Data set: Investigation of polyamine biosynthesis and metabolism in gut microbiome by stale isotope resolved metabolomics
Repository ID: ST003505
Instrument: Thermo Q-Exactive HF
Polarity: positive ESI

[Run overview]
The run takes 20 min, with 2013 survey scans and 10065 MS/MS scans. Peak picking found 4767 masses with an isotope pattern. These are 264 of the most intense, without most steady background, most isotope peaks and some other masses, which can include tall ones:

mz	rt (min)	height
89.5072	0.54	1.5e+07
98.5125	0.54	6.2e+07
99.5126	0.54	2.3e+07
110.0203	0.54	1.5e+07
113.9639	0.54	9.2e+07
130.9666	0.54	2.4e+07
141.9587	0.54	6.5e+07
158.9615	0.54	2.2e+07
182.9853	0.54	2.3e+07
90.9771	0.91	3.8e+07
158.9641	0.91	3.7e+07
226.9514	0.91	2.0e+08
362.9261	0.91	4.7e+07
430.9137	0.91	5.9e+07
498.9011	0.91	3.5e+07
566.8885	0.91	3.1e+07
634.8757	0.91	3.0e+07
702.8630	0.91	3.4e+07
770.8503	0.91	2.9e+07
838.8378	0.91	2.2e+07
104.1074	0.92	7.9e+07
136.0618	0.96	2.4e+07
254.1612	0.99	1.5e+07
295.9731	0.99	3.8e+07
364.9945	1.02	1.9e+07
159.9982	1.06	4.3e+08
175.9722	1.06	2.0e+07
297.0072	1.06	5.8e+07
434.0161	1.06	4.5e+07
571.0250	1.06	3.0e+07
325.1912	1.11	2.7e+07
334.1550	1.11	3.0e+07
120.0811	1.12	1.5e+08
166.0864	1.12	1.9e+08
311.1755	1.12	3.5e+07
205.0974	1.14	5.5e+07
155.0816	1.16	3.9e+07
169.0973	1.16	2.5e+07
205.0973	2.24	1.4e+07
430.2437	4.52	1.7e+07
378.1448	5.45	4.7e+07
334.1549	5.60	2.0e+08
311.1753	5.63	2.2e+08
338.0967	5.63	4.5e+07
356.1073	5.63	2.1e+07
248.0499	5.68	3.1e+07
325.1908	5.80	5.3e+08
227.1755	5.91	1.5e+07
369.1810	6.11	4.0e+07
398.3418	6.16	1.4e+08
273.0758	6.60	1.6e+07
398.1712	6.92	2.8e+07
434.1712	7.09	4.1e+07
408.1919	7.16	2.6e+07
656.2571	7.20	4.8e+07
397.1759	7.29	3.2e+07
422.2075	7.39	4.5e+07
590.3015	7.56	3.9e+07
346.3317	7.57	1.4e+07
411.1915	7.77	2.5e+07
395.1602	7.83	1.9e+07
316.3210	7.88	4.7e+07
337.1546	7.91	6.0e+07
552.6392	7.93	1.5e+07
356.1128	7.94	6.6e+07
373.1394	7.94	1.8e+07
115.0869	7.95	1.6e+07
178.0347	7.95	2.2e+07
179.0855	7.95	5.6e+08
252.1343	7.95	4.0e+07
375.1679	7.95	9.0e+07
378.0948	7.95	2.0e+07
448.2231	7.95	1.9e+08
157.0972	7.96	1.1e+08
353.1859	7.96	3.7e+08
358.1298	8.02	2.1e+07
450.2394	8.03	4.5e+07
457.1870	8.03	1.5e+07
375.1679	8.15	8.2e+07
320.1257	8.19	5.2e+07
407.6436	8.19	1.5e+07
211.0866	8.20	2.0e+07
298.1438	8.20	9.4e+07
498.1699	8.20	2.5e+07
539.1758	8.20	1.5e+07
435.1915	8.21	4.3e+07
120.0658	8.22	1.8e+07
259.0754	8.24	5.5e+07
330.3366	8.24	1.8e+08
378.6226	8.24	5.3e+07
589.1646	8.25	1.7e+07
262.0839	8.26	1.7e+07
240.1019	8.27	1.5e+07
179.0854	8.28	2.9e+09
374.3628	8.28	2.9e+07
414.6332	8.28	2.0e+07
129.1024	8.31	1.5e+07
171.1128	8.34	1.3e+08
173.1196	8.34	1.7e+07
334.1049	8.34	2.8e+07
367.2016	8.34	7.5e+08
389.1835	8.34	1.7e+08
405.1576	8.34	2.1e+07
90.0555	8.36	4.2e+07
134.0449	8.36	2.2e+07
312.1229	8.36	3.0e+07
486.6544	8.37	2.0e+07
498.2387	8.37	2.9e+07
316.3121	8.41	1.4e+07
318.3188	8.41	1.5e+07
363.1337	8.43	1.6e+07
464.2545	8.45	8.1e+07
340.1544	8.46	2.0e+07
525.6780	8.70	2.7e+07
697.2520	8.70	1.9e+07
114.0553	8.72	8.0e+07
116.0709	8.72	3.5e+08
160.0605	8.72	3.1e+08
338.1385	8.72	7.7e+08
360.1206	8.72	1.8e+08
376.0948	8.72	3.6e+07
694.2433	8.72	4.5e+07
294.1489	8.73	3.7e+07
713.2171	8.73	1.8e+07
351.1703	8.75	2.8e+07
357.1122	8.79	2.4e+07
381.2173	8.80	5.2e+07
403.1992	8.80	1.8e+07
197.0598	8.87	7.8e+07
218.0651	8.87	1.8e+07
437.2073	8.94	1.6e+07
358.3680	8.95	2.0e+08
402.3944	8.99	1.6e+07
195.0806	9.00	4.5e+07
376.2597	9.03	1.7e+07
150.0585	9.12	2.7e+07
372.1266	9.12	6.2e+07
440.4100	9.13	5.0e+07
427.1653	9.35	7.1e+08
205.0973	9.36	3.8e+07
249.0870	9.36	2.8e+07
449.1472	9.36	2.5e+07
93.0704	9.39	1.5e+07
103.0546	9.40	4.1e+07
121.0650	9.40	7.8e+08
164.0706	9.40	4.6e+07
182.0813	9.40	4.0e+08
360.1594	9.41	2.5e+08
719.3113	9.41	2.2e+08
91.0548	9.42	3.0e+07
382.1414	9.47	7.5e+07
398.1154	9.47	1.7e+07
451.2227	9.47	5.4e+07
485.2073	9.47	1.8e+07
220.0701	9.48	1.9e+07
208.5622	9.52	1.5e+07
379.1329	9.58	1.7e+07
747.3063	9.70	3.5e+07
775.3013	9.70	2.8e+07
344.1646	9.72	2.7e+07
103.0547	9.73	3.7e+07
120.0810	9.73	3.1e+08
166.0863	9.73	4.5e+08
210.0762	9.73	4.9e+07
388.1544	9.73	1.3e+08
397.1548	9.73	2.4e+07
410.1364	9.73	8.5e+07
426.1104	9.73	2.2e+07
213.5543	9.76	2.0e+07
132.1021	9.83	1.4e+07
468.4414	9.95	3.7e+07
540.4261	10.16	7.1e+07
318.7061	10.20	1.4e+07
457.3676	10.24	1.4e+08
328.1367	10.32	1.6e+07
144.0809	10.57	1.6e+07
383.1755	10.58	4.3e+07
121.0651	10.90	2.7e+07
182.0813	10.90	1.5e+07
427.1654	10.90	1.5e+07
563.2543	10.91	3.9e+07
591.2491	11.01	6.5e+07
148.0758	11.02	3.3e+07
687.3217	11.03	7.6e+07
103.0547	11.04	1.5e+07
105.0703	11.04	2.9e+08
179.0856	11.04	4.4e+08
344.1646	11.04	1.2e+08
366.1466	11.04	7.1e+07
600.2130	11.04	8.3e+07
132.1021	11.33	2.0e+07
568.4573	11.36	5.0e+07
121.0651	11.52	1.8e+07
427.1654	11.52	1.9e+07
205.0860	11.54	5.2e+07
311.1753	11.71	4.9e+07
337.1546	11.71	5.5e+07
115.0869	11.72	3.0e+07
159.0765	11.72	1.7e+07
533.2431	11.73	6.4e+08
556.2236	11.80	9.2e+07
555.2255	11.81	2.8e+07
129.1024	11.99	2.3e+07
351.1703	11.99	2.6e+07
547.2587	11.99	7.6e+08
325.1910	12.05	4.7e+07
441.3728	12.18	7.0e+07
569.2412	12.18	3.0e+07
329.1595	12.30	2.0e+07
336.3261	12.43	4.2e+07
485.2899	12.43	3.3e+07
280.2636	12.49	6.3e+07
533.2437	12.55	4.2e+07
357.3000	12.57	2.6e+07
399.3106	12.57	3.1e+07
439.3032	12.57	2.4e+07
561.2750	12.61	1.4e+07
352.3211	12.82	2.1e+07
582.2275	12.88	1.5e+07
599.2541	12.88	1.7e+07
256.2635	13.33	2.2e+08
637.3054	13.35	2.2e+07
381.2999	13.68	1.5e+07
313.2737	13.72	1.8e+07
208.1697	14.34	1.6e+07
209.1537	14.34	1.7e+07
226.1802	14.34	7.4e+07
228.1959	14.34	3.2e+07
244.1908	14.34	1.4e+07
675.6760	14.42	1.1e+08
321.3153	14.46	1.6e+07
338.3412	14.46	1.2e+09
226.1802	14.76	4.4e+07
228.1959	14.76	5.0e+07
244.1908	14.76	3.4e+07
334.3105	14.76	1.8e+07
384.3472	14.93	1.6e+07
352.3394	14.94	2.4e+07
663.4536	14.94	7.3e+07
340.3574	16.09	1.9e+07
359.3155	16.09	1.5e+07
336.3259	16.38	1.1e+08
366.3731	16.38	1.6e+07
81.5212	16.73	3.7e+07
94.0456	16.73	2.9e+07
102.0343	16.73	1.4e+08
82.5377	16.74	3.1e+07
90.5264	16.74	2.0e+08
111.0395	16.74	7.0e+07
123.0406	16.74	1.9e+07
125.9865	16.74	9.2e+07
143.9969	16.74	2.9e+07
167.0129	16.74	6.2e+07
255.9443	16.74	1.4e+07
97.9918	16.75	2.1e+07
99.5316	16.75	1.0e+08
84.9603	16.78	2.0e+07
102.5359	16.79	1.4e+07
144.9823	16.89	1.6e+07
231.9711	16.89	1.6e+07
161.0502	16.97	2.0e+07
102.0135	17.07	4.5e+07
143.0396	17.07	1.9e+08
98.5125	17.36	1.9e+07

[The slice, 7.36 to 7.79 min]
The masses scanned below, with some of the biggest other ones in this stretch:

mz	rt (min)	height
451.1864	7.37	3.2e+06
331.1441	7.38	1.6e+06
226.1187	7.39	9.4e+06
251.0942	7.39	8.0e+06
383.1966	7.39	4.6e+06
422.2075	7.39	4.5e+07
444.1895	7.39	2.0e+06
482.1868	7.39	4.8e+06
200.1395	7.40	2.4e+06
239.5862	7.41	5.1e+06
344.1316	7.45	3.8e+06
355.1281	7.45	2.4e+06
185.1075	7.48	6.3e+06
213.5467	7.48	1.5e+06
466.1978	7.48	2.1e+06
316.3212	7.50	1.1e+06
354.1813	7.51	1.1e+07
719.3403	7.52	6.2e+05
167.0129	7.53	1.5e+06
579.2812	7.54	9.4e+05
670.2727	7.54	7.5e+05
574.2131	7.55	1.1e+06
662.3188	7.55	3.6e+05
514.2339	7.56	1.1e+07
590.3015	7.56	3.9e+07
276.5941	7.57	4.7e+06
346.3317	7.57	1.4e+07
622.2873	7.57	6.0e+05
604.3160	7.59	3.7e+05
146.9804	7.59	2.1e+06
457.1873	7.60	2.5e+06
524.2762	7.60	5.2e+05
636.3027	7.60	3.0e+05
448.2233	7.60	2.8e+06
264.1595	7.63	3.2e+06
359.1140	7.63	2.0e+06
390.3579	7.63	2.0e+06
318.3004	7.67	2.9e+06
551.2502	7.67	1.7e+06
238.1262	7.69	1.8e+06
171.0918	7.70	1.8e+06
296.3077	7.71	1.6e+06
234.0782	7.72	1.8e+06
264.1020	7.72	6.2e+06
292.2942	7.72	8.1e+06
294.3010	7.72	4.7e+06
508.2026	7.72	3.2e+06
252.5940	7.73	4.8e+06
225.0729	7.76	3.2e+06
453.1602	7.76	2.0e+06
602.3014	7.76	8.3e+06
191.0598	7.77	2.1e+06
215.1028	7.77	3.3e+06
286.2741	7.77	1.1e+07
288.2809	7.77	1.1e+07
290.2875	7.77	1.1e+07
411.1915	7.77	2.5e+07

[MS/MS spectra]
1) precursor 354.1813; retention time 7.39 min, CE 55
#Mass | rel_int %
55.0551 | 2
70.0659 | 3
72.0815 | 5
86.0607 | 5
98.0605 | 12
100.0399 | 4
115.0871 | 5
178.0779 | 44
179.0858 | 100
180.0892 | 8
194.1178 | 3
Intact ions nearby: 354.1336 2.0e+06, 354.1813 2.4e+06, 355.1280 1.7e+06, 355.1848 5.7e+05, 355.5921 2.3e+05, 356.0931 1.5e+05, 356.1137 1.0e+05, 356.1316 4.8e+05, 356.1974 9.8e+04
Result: Tentative composition C20H24N3O3+.
Possible structures (probability): 9H-fluoren-9-ylmethyl N-(4-isocyanatobutyl)carbamate, O=C=NCCCCNC(=O)OCC1c2ccccc2-c2ccccc21 as [M+NH4]+ 0.12; NC(=O)NCCCCNC(=O)OCC1c2ccccc2-c2ccccc21 as [M+H]+ (in silico) 0.07; something else 0.81
Fragment ions: m/z 72.0815 C4H10N+; m/z 86.0607 C4H8NO+; m/z 98.0605 C5H8NO+; m/z 115.0871 C5H11N2O+; m/z 178.0779 C14H10+•; m/z 179.0858 C14H11+

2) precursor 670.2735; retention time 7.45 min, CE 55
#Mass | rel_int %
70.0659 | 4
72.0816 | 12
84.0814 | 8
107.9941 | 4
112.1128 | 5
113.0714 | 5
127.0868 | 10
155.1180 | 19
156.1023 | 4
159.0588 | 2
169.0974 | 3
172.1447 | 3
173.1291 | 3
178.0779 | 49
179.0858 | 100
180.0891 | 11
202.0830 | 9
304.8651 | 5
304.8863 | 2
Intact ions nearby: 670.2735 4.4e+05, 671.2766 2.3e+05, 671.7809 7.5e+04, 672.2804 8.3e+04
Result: Best formula C32H38F2N7O5P as [M+H]+; not identified further.
Fragment ions: m/z 72.0816 C4H10N+; m/z 84.0814 C5H10N+; m/z 112.1128 C7H14N+; m/z 113.0714 C5H9N2O+; m/z 127.0868 C6H11N2O+

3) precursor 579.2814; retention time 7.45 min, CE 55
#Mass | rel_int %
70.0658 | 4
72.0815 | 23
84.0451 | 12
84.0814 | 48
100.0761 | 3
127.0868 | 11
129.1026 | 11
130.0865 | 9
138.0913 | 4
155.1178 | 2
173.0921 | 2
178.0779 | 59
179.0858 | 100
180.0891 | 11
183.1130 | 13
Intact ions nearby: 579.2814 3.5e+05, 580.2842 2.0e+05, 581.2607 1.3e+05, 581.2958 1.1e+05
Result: Tentative composition C31H39N4O7+.
Fragment ions: m/z 72.0815 C4H10N+; m/z 84.0451 C4H6NO+; m/z 84.0814 C5H10N+; m/z 127.0868 C6H11N2O+; m/z 129.1026 C6H13N2O+; m/z 130.0865 C6H12NO2+; m/z 138.0913 C8H12NO+; m/z 178.0779 C14H10+•; m/z 179.0858 C14H11+; m/z 183.1130 C9H15N2O2+

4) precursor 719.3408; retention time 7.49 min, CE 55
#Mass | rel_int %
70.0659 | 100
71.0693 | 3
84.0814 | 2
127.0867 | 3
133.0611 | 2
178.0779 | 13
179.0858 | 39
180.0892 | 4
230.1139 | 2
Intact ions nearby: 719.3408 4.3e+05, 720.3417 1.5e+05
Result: Fragments with one fitting formula: 70.0659 C4H8N+. Often a marker: 70.0659 (proline immonium); isomers are possible. Formula: undetermined. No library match.

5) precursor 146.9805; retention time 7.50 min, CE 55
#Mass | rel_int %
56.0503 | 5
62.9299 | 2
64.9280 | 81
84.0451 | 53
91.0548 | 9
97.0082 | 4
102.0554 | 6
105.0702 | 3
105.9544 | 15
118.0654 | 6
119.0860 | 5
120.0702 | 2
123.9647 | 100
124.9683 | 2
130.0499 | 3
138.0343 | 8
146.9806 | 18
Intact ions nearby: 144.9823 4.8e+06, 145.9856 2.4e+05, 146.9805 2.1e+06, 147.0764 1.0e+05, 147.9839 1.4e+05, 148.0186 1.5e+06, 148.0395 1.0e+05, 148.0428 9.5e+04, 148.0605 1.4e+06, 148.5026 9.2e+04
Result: Likely inorganic or metal-containing ion. A better scan would help confirm this.

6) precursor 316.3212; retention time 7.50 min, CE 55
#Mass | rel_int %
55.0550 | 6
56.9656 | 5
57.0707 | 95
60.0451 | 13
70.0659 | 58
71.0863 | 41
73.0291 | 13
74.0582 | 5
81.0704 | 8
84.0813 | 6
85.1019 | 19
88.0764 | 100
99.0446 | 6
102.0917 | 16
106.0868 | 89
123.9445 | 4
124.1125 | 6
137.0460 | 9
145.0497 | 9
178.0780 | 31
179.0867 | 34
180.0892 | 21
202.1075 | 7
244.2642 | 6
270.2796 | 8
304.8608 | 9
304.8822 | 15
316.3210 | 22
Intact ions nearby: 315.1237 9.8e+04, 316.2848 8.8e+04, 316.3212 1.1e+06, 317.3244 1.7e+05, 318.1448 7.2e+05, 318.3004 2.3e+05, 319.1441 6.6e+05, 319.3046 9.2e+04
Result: Ion formula C19H42NO2+; adduct and structure open.
Fragment ions: m/z 55.0550 C4H7+; m/z 57.0707 C4H9+; m/z 71.0863 C5H11+; m/z 73.0291 C3H5O2+; m/z 81.0704 C6H9+; m/z 85.1019 C6H13+; m/z 244.2642 C15H34NO+ (loss of C4H8O); m/z 270.2796 C17H36NO+ (loss of C2H6O); m/z 316.3210 C19H42NO2+ (precursor)

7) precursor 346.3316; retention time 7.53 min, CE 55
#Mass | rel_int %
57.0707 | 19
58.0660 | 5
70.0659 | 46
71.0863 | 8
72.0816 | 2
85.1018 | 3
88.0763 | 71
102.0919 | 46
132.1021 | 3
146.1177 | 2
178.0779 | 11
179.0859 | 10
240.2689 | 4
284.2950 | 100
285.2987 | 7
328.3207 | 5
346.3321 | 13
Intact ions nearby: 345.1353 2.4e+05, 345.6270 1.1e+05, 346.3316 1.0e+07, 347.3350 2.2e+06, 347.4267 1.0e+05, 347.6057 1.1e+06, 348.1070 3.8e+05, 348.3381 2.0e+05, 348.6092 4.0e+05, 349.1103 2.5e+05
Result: [M+H]+ of C20H43NO3; a weak lead is 2-[2-(2-hydroxyethoxy)ethyl-tetradecylamino]ethanol, CCCCCCCCCCCCCCN(CCO)CCOCCO or something close to it.
Fragment ions: m/z 57.0707 C4H9+; m/z 58.0660 C3H8N+; m/z 70.0659 C4H8N+; m/z 71.0863 C5H11+; m/z 88.0763 C4H10NO+; m/z 102.0919 C5H12NO+; m/z 240.2689 C16H34N+; m/z 284.2950 C18H38NO+ (loss of C2H6O2); m/z 346.3321 C20H44NO3+ (precursor)

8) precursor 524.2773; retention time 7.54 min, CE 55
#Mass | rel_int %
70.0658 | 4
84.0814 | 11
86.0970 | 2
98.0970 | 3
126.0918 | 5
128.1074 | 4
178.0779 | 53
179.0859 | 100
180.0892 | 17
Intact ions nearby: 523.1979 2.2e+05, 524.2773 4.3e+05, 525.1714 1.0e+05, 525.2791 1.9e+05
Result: Tentative composition C29H38N3O6+.
Fragment ions: m/z 70.0658 C4H8N+; m/z 84.0814 C5H10N+; m/z 126.0918 C7H12NO+; m/z 178.0779 C14H10+•; m/z 179.0859 C14H11+

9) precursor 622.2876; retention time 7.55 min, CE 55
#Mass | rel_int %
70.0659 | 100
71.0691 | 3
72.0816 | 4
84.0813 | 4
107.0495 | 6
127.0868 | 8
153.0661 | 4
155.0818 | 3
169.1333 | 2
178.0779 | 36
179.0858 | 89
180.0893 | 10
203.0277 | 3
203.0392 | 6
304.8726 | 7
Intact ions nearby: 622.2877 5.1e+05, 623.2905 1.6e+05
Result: Fragments with one fitting formula: 127.0868 C6H11N2O+, 107.0495 C7H7O+, 70.0659 C4H8N+. Often a marker: 70.0659 (proline immonium); isomers are possible. Ranked ion formulas (unconfirmed): C32H40N5O8+ 0.09. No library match.

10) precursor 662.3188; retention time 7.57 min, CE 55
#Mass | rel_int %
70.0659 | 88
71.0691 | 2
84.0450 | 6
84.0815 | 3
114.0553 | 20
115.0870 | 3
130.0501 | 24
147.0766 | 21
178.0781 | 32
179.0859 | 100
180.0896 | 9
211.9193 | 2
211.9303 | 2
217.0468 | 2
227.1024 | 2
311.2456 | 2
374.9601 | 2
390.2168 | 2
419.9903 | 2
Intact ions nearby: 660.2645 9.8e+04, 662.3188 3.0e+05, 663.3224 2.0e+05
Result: Tentative composition C35H44N5O8+.
Fragment ions: m/z 70.0659 C4H8N+; m/z 84.0450 C4H6NO+; m/z 114.0553 C5H8NO2+; m/z 130.0501 C5H8NO3+; m/z 147.0766 C5H11N2O3+; m/z 178.0781 C14H10+•; m/z 179.0859 C14H11+

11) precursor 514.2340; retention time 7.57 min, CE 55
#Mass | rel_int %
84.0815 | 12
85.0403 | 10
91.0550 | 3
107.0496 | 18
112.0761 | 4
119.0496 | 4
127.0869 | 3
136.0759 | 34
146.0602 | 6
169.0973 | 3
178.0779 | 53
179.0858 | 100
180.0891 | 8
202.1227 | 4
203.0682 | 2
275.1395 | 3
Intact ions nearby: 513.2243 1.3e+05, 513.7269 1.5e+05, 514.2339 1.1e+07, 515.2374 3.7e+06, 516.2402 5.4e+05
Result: Fragments with one fitting formula: 146.0602 C9H8NO+, 136.0759 C8H10NO+, 107.0496 C7H7O+, 85.0403 C3H5N2O+, 84.0815 C5H10N+. Often a marker: 136.0759 (tyrosine immonium); isomers are possible. Formula: undetermined. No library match.

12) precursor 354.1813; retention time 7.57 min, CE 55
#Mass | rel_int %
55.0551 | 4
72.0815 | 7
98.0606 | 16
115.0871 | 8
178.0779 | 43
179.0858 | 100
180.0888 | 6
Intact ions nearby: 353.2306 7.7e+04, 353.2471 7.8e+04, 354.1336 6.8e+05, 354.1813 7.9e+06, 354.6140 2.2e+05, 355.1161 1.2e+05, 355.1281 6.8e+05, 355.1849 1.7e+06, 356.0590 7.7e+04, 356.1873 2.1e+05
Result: Tentative composition C20H24N3O3+.
Possible structures (probability): 9H-fluoren-9-ylmethyl N-(4-isocyanatobutyl)carbamate, O=C=NCCCCNC(=O)OCC1c2ccccc2-c2ccccc21 as [M+NH4]+ 0.12; NC(=O)NCCCCNC(=O)OCC1c2ccccc2-c2ccccc21 as [M+H]+ (in silico) 0.07; something else 0.81
Fragment ions: m/z 55.0551 C4H7+; m/z 72.0815 C4H10N+; m/z 98.0606 C5H8NO+; m/z 115.0871 C5H11N2O+; m/z 178.0779 C14H10+•; m/z 179.0858 C14H11+

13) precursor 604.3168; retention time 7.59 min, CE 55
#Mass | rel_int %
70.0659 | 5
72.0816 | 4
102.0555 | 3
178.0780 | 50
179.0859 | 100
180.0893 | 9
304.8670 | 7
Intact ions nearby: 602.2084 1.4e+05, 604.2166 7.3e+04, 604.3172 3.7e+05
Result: Ranked ion formulas (unconfirmed): C38H42N3O4+ 0.19. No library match.

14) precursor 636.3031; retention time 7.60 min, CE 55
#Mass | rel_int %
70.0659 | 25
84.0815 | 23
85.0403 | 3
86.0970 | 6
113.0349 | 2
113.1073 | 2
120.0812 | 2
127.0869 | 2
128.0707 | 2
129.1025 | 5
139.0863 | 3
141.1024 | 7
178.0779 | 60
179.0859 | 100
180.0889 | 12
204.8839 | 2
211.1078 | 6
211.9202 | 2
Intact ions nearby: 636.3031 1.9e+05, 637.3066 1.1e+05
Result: Fragments with one fitting formula: 141.1024 C7H13N2O+, 86.0970 C5H12N+, 84.0815 C5H10N+, 70.0659 C4H8N+. Often a marker: 84.0815 (lysine or pipecolate immonium), 70.0659 (proline immonium); isomers are possible. Ranked ion formulas (unconfirmed): C33H42N5O8+ 0.12. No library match.

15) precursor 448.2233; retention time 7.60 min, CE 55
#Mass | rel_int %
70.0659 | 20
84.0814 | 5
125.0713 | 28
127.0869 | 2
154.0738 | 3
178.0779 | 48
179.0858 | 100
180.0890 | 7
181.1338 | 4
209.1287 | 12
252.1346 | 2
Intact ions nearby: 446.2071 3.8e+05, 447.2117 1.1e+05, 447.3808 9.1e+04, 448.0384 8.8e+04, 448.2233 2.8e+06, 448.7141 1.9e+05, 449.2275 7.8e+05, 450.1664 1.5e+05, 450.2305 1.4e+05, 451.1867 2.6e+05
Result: Ion C26H30N3O4+, likely [M+H]+ of C26H29N3O4; structure open. Class: Fluorenes.
Possible structures for C26H29N3O4 [M+H]+ (probability): O=C(NCCCCC1NC(=O)C2CCCN2C1=O)OCC1c2ccccc2-c2ccccc21 (in silico) 0.16; something else 0.84
Fragment ions: m/z 70.0659 C4H8N+; m/z 84.0814 C5H10N+; m/z 125.0713 C6H9N2O+; m/z 178.0779 C14H10+•; m/z 179.0858 C14H11+; m/z 181.1338 C10H17N2O+; m/z 209.1287 C11H17N2O2+

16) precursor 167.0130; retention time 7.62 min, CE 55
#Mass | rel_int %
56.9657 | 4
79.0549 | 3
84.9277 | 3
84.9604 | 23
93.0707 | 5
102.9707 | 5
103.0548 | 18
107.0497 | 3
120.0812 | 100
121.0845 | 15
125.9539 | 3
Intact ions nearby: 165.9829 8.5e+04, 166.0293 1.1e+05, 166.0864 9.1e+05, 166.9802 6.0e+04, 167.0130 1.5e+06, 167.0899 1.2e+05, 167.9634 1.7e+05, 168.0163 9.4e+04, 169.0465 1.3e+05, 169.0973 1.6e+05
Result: Formula: undetermined. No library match.

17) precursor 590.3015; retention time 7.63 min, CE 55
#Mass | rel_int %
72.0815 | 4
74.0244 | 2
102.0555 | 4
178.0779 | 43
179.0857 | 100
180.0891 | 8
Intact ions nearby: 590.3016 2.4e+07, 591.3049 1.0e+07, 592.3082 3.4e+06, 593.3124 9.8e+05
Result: Tentative composition C37H40N3O4+.
Possible structures for C37H39N3O4 [M+H]+ (probability): CN(CCCNC(=O)OCC1c2ccccc2-c2ccccc21)CCCNC(=O)OCC1c2ccccc2-c2ccccc21 (in silico) 0.09; O=C(NCCCCNCCCNC(=O)OCC1c2ccccc2-c2ccccc21)OCC1c2ccccc2-c2ccccc21 (in silico) 0.05; NCCCNCCCCN(C(=O)OCC1c2ccccc2-c2ccccc21)C(=O)OCC1c2ccccc2-c2ccccc21 0.03; something else 0.83
Fragment ions: m/z 178.0779 C14H10+•; m/z 179.0857 C14H11+

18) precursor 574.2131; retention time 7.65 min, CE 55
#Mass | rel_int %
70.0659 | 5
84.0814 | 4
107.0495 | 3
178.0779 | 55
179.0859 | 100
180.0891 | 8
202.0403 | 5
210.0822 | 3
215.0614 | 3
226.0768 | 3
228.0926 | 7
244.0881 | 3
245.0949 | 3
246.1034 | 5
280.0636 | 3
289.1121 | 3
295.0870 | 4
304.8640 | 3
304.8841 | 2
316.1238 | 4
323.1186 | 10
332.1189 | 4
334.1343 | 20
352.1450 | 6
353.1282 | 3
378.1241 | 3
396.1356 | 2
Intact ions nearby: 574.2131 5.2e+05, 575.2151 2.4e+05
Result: Formula C30H29ClFN7O2 ([M+H]+), rings plus double bonds: 19. No structure assigned.
Fragment ions: m/z 70.0659 C4H8N+; m/z 178.0779 C9H9FN3+; m/z 179.0859 C14H11+; m/z 228.0926 C7H16ClFN3O2+; m/z 246.1034 C16H12N3+; m/z 295.0870 C20H11N2O+; m/z 332.1189 C23H14N3+; m/z 334.1343 C23H16N3+; m/z 352.1450 C23H18N3O+

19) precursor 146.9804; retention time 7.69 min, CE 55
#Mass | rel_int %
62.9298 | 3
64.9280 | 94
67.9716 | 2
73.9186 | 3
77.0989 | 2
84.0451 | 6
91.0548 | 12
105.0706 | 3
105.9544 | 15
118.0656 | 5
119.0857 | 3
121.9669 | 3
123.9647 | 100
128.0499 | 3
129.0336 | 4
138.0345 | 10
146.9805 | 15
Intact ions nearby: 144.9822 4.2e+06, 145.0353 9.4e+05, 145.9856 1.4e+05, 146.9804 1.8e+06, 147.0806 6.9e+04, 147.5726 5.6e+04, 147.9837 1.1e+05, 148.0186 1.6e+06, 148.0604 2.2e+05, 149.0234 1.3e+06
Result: Likely inorganic or metal-containing ion.

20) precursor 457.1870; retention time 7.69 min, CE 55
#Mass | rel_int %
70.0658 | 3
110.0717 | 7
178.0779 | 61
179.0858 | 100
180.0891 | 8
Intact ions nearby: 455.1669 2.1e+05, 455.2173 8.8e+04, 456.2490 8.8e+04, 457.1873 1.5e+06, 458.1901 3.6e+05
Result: Tentative composition C26H25N4O4+.
Fragment ions: m/z 110.0717 C5H8N3+; m/z 178.0779 C14H10+•; m/z 179.0858 C14H11+

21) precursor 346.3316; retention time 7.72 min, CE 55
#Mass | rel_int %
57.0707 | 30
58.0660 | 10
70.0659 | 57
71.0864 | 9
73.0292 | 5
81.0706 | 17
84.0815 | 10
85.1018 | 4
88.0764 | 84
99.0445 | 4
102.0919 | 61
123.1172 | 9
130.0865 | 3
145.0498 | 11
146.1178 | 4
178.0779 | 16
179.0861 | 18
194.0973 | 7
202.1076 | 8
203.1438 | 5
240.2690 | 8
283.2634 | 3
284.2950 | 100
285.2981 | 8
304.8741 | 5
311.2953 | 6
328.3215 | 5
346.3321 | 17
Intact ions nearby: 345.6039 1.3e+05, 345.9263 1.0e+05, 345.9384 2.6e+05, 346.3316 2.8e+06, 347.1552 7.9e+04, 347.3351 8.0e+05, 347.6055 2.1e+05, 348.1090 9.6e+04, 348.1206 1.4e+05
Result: Ion formula C20H44NO3+; adduct and structure open.
Possible structures for C20H43NO3 [M+H]+ (probability): 2-[2-(2-hydroxyethoxy)ethyl-tetradecylamino]ethanol, CCCCCCCCCCCCCCN(CCO)CCOCCO 0.53; something else 0.47
Fragment ions: m/z 57.0707 C4H9+; m/z 58.0660 C3H8N+; m/z 70.0659 C4H8N+; m/z 71.0864 C5H11+; m/z 73.0292 C3H5O2+; m/z 81.0706 C6H9+; m/z 84.0815 C5H10N+; m/z 85.1018 C6H13+; m/z 88.0764 C4H10NO+; m/z 99.0445 C5H7O2+; m/z 102.0919 C5H12NO+; m/z 123.1172 C9H15+; m/z 146.1178 C7H16NO2+; m/z 240.2690 C16H34N+; m/z 284.2950 C18H38NO+ (loss of C2H6O2); m/z 311.2953 C20H39O2+ (loss of H2O + NH3); m/z 328.3215 C20H42NO2+ (loss of H2O); m/z 346.3321 C20H44NO3+ (precursor)

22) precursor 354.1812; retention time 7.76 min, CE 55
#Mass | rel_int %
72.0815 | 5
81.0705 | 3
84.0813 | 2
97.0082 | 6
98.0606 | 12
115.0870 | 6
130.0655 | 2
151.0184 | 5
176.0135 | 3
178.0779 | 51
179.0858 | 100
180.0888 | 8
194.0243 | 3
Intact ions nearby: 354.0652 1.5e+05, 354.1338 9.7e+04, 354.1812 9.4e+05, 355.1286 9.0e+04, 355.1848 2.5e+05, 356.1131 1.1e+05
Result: Tentative composition C20H24N3O3+.
Possible structures (probability): 9H-fluoren-9-ylmethyl N-(4-isocyanatobutyl)carbamate, O=C=NCCCCNC(=O)OCC1c2ccccc2-c2ccccc21 as [M+NH4]+ 0.12; NC(=O)NCCCCNC(=O)OCC1c2ccccc2-c2ccccc21 as [M+H]+ (in silico) 0.07; something else 0.81
Fragment ions: m/z 72.0815 C4H10N+; m/z 98.0606 C5H8NO+; m/z 115.0870 C5H11N2O+; m/z 178.0779 C14H10+•; m/z 179.0858 C14H11+

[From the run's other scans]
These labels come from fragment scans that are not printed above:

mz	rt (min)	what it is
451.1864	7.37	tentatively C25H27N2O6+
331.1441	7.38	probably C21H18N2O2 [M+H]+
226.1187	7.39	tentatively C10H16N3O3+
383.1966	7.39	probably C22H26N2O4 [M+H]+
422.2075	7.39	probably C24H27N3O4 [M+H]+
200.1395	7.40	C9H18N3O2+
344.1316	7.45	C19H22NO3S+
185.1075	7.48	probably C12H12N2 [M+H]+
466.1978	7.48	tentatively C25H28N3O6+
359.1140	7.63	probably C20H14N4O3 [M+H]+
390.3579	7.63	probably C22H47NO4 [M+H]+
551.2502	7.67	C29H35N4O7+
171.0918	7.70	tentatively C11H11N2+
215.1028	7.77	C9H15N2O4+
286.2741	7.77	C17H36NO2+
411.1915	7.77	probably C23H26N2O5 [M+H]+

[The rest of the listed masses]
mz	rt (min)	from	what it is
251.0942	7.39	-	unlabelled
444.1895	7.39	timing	probably [M+Na]+ of the molecule that gives 422.2075 (C24H27N3O4)
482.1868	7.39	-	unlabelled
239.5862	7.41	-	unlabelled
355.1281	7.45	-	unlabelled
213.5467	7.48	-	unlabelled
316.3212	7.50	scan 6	C19H42NO2+
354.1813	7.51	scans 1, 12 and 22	tentatively C20H24N3O3+
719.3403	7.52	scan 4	unlabelled
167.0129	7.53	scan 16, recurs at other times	unlabelled (perhaps background, or a peak's tail)
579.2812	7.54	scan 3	tentatively C31H39N4O7+
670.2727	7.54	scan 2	probably C32H38F2N7O5P [M+H]+
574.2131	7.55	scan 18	probably C30H29ClFN7O2 [M+H]+
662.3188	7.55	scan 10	tentatively C35H44N5O8+
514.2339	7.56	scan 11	unlabelled
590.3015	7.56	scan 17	tentatively C37H40N3O4+
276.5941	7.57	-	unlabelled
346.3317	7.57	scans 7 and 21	tentatively 2-[2-(2-hydroxyethoxy)ethyl-tetradecylamino]ethanol or an isomer, C20H43NO3 [M+H]+, usually a lab contaminant
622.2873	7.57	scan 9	unlabelled
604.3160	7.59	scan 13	unlabelled
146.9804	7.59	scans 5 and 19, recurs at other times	probably an inorganic or metal-containing ion (perhaps background, or a peak's tail)
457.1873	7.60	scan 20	tentatively C26H25N4O4+
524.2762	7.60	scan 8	tentatively C29H38N3O6+
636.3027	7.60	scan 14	unlabelled
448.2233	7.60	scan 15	probably C26H29N3O4 [M+H]+
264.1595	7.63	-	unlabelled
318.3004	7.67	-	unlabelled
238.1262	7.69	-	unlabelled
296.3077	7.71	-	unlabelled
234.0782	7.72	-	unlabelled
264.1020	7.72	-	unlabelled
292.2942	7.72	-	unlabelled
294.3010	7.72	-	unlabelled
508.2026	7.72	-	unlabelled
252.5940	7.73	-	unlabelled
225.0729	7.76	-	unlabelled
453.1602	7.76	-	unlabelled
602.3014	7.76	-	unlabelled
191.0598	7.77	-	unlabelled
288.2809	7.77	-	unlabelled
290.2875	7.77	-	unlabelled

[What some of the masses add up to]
- At 7.39 min, 2 masses probably come from one molecule, C24H27N3O4: 422.2075 [M+H]+ and 444.1895 [M+Na]+.